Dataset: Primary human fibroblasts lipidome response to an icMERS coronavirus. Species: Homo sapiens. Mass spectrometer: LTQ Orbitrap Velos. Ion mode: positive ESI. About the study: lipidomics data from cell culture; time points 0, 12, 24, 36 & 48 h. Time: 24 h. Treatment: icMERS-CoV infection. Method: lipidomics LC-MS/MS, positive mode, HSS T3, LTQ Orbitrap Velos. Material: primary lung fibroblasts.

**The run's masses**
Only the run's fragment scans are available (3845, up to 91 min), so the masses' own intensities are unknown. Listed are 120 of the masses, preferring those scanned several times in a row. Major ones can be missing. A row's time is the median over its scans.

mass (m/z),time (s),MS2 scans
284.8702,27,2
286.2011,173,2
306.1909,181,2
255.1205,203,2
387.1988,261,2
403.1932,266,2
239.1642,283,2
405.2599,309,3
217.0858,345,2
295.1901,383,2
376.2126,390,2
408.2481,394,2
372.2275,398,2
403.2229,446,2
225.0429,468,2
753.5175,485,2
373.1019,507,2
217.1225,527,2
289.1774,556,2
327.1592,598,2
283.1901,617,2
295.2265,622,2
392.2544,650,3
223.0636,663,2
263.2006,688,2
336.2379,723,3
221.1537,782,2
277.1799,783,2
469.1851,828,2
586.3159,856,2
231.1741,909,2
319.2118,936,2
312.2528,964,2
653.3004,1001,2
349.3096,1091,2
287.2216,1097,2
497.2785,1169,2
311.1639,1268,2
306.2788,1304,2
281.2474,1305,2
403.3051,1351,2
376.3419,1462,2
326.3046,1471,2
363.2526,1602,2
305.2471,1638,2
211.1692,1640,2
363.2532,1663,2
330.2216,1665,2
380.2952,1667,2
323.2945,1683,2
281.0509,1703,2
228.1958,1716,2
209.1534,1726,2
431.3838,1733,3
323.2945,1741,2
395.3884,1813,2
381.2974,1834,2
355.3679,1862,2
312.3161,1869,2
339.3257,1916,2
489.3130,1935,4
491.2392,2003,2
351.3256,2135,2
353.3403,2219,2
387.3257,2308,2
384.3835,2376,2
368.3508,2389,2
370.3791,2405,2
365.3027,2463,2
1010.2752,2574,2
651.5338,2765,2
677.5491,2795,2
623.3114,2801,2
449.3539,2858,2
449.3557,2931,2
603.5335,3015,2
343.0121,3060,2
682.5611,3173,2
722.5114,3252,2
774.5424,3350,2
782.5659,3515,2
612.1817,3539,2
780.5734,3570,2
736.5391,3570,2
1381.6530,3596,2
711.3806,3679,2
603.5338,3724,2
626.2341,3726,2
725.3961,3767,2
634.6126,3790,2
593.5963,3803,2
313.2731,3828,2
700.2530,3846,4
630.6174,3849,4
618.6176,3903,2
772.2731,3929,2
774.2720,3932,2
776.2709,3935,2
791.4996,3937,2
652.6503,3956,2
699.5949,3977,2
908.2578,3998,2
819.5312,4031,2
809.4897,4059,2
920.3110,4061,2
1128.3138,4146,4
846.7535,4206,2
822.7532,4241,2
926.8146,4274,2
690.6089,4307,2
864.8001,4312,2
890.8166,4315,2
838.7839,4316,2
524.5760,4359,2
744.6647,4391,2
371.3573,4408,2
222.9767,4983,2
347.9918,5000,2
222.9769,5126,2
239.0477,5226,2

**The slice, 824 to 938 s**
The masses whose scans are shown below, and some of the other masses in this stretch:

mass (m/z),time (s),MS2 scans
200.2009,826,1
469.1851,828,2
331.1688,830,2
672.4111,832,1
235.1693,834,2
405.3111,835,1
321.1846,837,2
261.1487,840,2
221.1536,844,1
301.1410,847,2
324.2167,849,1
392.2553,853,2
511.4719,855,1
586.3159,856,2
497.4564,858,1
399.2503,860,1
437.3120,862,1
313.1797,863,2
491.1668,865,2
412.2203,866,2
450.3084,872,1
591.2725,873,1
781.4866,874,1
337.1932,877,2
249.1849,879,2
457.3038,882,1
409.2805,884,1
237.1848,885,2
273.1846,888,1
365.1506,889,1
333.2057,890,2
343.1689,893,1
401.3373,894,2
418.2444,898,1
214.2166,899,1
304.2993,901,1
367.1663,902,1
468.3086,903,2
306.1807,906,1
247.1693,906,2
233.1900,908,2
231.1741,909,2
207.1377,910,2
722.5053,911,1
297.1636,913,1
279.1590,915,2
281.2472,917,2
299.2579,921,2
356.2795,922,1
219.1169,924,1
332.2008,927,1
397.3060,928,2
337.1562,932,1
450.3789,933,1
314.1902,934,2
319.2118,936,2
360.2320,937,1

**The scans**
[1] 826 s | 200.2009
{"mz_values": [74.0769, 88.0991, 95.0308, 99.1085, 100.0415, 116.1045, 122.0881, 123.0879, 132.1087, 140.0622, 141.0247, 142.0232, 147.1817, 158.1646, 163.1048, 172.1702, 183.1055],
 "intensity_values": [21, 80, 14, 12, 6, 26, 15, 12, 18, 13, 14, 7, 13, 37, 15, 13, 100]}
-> Likely formula C12H25NO ([M+H]+, ion C12H26NO+). Much of the strong signal is not assigned to this ion.

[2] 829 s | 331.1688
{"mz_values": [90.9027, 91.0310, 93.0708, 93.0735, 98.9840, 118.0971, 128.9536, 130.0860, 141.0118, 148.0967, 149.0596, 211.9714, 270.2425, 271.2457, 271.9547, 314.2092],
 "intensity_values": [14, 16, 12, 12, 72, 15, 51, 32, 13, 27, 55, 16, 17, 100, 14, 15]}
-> By mass alone: 148.0967 C6H14NO3+, 130.0860 C6H12NO2+, 118.0971 C4H12N3O+. No confident formula. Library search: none.

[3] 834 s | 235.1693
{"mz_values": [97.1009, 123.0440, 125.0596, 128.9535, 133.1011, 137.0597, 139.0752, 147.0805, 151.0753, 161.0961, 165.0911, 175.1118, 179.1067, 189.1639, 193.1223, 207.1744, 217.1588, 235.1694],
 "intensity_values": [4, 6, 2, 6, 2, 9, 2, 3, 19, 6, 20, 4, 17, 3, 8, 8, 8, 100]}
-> The ion is C15H23O2+. Estimated probability 1.00.
Peak assignments:
  97.1009: C7H13+
  123.0440: C7H7O2+
  125.0596: C7H9O2+
  133.1011: C10H13+
  137.0597: C8H9O2+
  139.0752: C8H11O2+
  147.0805: C10H11O+
  151.0753: C9H11O2+
  161.0961: C11H13O+
  165.0911: C10H13O2+
  175.1118: C12H15O+
  179.1067: C11H15O2+
  189.1639: C14H21+
  193.1223: C12H17O2+
  207.1744: C14H23O+
  217.1588: C15H21O+
  235.1694: precursor

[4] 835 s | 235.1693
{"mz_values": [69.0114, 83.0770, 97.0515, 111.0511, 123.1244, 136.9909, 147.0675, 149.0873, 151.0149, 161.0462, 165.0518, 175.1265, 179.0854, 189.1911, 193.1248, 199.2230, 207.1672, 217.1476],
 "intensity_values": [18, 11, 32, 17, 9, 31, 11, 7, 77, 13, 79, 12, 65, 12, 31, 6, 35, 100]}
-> The ion is C15H23O2+. This scan alone may not settle the call. Much of the strong signal is not assigned to this ion.

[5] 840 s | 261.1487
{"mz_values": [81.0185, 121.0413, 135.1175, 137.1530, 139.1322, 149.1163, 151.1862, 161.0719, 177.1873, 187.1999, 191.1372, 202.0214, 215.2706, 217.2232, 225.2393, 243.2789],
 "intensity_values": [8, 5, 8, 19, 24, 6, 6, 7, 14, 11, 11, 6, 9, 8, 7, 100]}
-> The ion is C16H21O3+. This scan alone may not settle the call. Much of the strong signal is not assigned to this ion.

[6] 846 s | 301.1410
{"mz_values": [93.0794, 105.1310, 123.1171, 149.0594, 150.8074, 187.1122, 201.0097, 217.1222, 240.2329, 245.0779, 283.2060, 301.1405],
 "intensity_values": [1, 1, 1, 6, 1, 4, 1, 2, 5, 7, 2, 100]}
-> Ion formula probably C16H22NaO4+. Estimated probability 0.65.
Peak assignments:
  123.1171: C9H15+
  149.0594: C9H9O2+
  187.1122: C13H15O+
  217.1222: C14H17O2+
  245.0779: C12H14NaO4+
  301.1405: precursor

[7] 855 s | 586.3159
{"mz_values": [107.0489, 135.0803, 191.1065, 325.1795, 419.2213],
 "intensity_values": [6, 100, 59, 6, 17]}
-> [M+NH4]+ of C36H40O6; best candidate, uncertain: CC(C)(c1ccc(O)cc1)c1ccc(OCC(O)COc2ccc(C(C)(C)c3ccc(OCC4CO4)cc3)cc2)cc1. Estimated probability 0.57. Class: Benzene and substituted derivatives.
Peak assignments:
  107.0489: C7H7O+
  135.0803: C9H11O+
  191.1065: C12H15O2+
  325.1795: C21H25O3+
  419.2213: C27H31O4+
Structure candidates for C36H40O6 [M+NH4]+, most likely first:
  57% CC(C)(c1ccc(O)cc1)c1ccc(OCC(O)COc2ccc(C(C)(C)c3ccc(OCC4CO4)cc3)cc2)cc1
  12% CC1(C)c2ccc(cc2)OCC(O)COc2ccc(cc2)C(C)(C)c2ccc(cc2)OCC(O)COc2ccc1cc2
  31% not listed

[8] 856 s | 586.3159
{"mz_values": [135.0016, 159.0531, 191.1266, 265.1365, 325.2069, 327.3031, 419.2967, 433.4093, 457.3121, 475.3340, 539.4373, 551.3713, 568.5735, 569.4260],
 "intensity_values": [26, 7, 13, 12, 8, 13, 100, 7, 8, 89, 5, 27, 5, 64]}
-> The ion is C36H44NO6+. This scan alone may not settle the call. Much of the strong signal is not assigned to this ion.

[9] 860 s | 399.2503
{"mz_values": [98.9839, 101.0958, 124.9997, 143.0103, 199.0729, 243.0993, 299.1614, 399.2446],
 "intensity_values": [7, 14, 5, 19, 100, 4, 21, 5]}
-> Neutral formula C18H39O7P ([M+H]+); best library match Tri(butoxyethyl)phosphate, SMILES CCCCOCCOP(=O)(OCCOCCCC)OCCOCCCC. Belongs to Organic acids and derivatives > Organic phosphoric acids and derivatives.
Peak assignments:
  98.9839: H4O4P+
  101.0958: C6H13O+ (*CCOCCCC)
  124.9997: C2H6O4P+
  143.0103: C2H8O5P+
  199.0729: C6H16O5P+
  243.0993: C8H20O6P+
  299.1614: C12H28O6P+ (*OP(=O)(OCCOCCCC)OCCOCCCC)

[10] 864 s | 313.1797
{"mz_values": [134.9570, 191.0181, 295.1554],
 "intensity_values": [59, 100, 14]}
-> The ion is C20H25O3+. This scan alone may not settle the call. Much of the strong signal is not assigned to this ion.

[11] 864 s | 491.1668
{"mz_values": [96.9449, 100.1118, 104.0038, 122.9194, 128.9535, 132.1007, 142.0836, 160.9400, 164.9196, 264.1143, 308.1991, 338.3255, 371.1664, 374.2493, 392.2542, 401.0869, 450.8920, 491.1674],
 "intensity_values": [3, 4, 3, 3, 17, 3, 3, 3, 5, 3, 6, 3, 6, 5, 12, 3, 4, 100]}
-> Ion formula probably C26H28NaO8+. This ion alone may not settle the call.

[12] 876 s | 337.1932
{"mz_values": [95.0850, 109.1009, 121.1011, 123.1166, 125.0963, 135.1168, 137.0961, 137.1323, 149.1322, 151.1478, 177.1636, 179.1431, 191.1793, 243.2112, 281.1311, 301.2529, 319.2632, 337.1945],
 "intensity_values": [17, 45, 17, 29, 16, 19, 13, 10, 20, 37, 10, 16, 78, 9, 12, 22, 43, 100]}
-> Precursor loses C4H8 to 281.1311. By mass alone: 151.1478 C11H19+, 149.1322 C11H17+, 137.1323 C10H17+, 137.0961 C9H13O+, 135.1168 C10H15+, 125.0963 C8H13O+, 123.1166 C9H15+, 121.1011 C9H13+, 109.1009 C8H13+, 95.0850 C7H11+. No confident formula. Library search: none.

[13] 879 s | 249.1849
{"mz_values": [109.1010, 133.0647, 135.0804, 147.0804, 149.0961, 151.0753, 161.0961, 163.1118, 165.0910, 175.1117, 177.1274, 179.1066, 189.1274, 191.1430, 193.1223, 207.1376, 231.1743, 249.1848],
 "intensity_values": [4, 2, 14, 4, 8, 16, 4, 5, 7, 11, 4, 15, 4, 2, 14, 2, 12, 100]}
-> Likely formula C16H24O2 ([M+H]+, ion C16H25O2+). Estimated probability 0.97.
Peak assignments:
  109.1010: C8H13+
  133.0647: C9H9O+
  135.0804: C9H11O+
  147.0804: C10H11O+
  149.0961: C10H13O+
  151.0753: C9H11O2+
  161.0961: C11H13O+
  163.1118: C11H15O+
  165.0910: C10H13O2+
  175.1117: C12H15O+
  177.1274: C12H17O+
  179.1066: C11H15O2+
  189.1274: C13H17O+
  191.1430: C13H19O+
  193.1223: C12H17O2+
  207.1376: C13H19O2+
  231.1743: C16H23O+
  249.1848: precursor

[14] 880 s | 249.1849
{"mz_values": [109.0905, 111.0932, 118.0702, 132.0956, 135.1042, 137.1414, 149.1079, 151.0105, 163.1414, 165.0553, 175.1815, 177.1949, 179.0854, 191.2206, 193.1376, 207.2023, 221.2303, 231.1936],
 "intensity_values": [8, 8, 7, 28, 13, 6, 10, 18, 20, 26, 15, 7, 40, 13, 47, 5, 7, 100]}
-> The ion is C16H25O2+. This scan alone may not settle the call. Much of the strong signal is not assigned to this ion.

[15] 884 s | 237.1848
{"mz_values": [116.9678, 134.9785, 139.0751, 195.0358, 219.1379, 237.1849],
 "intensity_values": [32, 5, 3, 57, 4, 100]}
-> Likely formula C15H24O2 ([M+H]+, ion C15H25O2+).

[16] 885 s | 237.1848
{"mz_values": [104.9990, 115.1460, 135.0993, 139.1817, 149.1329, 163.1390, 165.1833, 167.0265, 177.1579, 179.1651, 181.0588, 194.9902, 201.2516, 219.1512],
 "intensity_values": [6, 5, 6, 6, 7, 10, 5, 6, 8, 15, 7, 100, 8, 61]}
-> Ion formula probably C15H25O2+. This scan alone may not settle the call. Much of the strong signal is not assigned to this ion.

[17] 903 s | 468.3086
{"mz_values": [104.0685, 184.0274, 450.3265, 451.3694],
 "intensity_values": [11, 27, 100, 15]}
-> Ion formula probably C22H47NO7P+. Much of the strong signal is not assigned to this ion.

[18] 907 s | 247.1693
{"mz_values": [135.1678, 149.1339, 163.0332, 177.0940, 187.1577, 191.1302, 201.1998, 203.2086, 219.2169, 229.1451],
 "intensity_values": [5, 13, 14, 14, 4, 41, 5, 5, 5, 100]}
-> The ion is C16H23O2+. This scan alone may not settle the call. Much of the strong signal is not assigned to this ion.

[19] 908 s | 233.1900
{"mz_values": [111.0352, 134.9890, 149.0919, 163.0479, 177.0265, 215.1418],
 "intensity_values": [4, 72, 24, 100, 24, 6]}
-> The ion is C16H25O+. This scan alone may not settle the call. Much of the strong signal is not assigned to this ion.

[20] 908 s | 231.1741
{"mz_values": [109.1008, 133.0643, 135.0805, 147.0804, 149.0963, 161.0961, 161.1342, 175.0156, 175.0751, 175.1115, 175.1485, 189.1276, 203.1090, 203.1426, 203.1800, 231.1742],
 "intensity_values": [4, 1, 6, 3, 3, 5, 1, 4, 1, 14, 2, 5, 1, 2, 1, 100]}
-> The ion is C16H23O+. Estimated probability 0.99.
Peak assignments:
  109.1008: C8H13+
  133.0643: C9H9O+
  135.0805: C9H11O+
  147.0804: C10H11O+
  149.0963: C10H13O+
  161.0961: C11H13O+
  175.1115: C12H15O+
  175.1485: C13H19+
  189.1276: C13H17O+
  203.1426: C14H19O+
  203.1800: C15H23+
  231.1742: precursor

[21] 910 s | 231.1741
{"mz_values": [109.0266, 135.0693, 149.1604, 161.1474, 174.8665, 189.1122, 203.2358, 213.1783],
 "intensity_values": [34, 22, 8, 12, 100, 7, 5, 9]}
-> The ion is C16H23O+. This scan alone may not settle the call. Much of the strong signal is not assigned to this ion.

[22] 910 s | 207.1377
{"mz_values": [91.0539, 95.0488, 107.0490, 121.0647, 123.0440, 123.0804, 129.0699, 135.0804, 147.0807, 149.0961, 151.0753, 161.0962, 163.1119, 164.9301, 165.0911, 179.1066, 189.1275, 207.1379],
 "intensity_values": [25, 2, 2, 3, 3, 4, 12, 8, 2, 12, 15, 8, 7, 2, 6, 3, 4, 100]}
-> Likely formula C13H18O2 ([M+H]+, ion C13H19O2+). Estimated probability 0.90.
Peak assignments:
  91.0539: C7H7+
  95.0488: C6H7O+
  107.0490: C7H7O+
  121.0647: C8H9O+
  123.0440: C7H7O2+
  123.0804: C8H11O+
  129.0699: C10H9+
  135.0804: C9H11O+
  147.0807: C10H11O+
  149.0961: C10H13O+
  151.0753: C9H11O2+
  161.0962: C11H13O+
  163.1119: C11H15O+
  165.0911: C10H13O2+
  179.1066: C11H15O2+
  189.1275: C13H17O+
  207.1379: precursor

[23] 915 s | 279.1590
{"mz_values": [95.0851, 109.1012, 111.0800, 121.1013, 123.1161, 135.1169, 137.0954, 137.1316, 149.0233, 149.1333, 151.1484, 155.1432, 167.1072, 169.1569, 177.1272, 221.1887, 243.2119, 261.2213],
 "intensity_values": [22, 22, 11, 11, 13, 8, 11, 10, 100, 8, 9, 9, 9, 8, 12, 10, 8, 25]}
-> Likely formula C16H22O4 ([M+H]+, ion C16H23O4+). Estimated probability 0.95. Class: Benzene and substituted derivatives.
Peak assignments:
  95.0851: C7H11+
  109.1012: C8H13+
  111.0800: C7H11O+
  121.1013: C9H13+
  123.1161: C9H15+
  135.1169: C10H15+
  137.0954: C9H13O+
  137.1316: C10H17+
  149.0233: C8H5O3+
  149.1333: C11H17+
  151.1484: C11H19+
  155.1432: C10H19O+
  167.1072: C10H15O2+
  177.1272: C12H17O+
Structure candidates for C16H22O4 [M+H]+, most likely first:
  20% Dibutyl phthalate, CCCCOC(=O)c1ccccc1C(=O)OCCCC
  11% Diisobutyl phthalate, CC(C)COC(=O)c1ccccc1C(=O)OCC(C)C
  6% MEHP, CCCCC(CC)COC(=O)c1ccccc1C(=O)O
  4% Octyl hydrogen phthalate, CCCCCCCCOC(=O)c1ccccc1C(=O)O
  59% not listed

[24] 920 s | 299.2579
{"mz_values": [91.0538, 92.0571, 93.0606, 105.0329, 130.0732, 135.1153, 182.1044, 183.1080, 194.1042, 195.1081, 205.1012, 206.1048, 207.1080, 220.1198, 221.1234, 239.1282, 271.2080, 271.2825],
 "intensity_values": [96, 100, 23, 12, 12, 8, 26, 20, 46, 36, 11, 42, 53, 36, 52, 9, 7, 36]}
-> The ion is C18H35O3+. This scan alone may not settle the call. Much of the strong signal is not assigned to this ion.

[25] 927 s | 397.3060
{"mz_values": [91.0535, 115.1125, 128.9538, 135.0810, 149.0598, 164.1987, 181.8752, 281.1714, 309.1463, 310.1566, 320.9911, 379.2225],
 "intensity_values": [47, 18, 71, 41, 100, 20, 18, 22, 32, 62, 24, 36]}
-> Ion formula probably C22H41N2O4+. This scan alone may not settle the call. Much of the strong signal is not assigned to this ion.

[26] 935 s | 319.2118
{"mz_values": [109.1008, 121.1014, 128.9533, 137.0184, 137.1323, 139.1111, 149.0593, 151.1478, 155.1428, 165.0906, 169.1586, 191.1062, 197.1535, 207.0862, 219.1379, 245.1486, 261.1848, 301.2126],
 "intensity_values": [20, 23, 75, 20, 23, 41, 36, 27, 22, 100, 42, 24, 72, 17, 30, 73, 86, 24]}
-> By mass alone: 169.1586 C11H21O+, 155.1428 C10H19O+, 151.1478 C11H19+, 137.1323 C10H17+, 109.1008 C8H13+. No confident formula. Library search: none.

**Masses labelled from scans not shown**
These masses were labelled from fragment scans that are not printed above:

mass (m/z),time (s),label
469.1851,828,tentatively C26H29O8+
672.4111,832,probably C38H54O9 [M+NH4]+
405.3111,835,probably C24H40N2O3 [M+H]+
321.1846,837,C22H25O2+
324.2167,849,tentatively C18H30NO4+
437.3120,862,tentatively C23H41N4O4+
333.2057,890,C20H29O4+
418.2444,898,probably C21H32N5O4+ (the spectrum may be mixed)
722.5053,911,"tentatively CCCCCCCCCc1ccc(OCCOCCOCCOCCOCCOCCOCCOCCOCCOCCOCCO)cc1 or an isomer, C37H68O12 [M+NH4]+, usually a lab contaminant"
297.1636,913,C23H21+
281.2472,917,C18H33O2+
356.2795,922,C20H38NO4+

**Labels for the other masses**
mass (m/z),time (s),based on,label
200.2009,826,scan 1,probably C12H25NO [M+H]+ (the spectrum may be mixed)
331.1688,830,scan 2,unassigned
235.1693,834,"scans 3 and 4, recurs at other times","C15H23O2+ (perhaps background, or a peak's tail)"
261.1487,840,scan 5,probably C16H21O3+ (the spectrum may be mixed)
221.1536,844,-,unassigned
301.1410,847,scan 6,tentatively C16H22NaO4+
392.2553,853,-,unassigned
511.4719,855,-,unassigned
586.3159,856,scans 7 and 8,"tentatively CC(C)(c1ccc(O)cc1)c1ccc(OCC(O)COc2ccc(C(C)(C)c3ccc(OCC4CO4)cc3)cc2)cc1, C36H40O6 [M+NH4]+, usually a lab contaminant"
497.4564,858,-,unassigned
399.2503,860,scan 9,"putatively Tri(butoxyethyl)phosphate, C18H39O7P [M+H]+, usually a lab contaminant"
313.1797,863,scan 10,probably C20H25O3+ (the spectrum may be mixed)
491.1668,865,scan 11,tentatively C26H28NaO8+
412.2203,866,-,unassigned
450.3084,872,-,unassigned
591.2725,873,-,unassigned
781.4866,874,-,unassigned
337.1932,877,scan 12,unassigned
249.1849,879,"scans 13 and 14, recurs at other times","probably C16H24O2 [M+H]+ (perhaps background, or a peak's tail)"
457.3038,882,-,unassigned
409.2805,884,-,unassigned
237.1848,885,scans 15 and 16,probably C15H24O2 [M+H]+
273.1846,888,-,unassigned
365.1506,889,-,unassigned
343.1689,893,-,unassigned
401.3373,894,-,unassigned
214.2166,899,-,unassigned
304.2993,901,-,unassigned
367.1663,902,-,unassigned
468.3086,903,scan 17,tentatively C22H47NO7P+ (the spectrum may be mixed)
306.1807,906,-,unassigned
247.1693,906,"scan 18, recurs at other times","probably C16H23O2+ (the spectrum may be mixed) (perhaps background, or a peak's tail)"
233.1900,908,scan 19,probably C16H25O+ (the spectrum may be mixed)
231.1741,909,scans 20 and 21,C16H23O+
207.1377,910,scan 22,probably C13H18O2 [M+H]+
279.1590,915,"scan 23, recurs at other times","probably C16H22O4 [M+H]+ (perhaps background, or a peak's tail)"
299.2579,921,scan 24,probably C18H35O3+ (the spectrum may be mixed)
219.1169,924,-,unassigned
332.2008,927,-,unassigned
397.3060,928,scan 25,tentatively C22H41N2O4+ (the spectrum may be mixed)
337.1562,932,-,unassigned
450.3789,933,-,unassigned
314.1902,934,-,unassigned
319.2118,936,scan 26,unassigned
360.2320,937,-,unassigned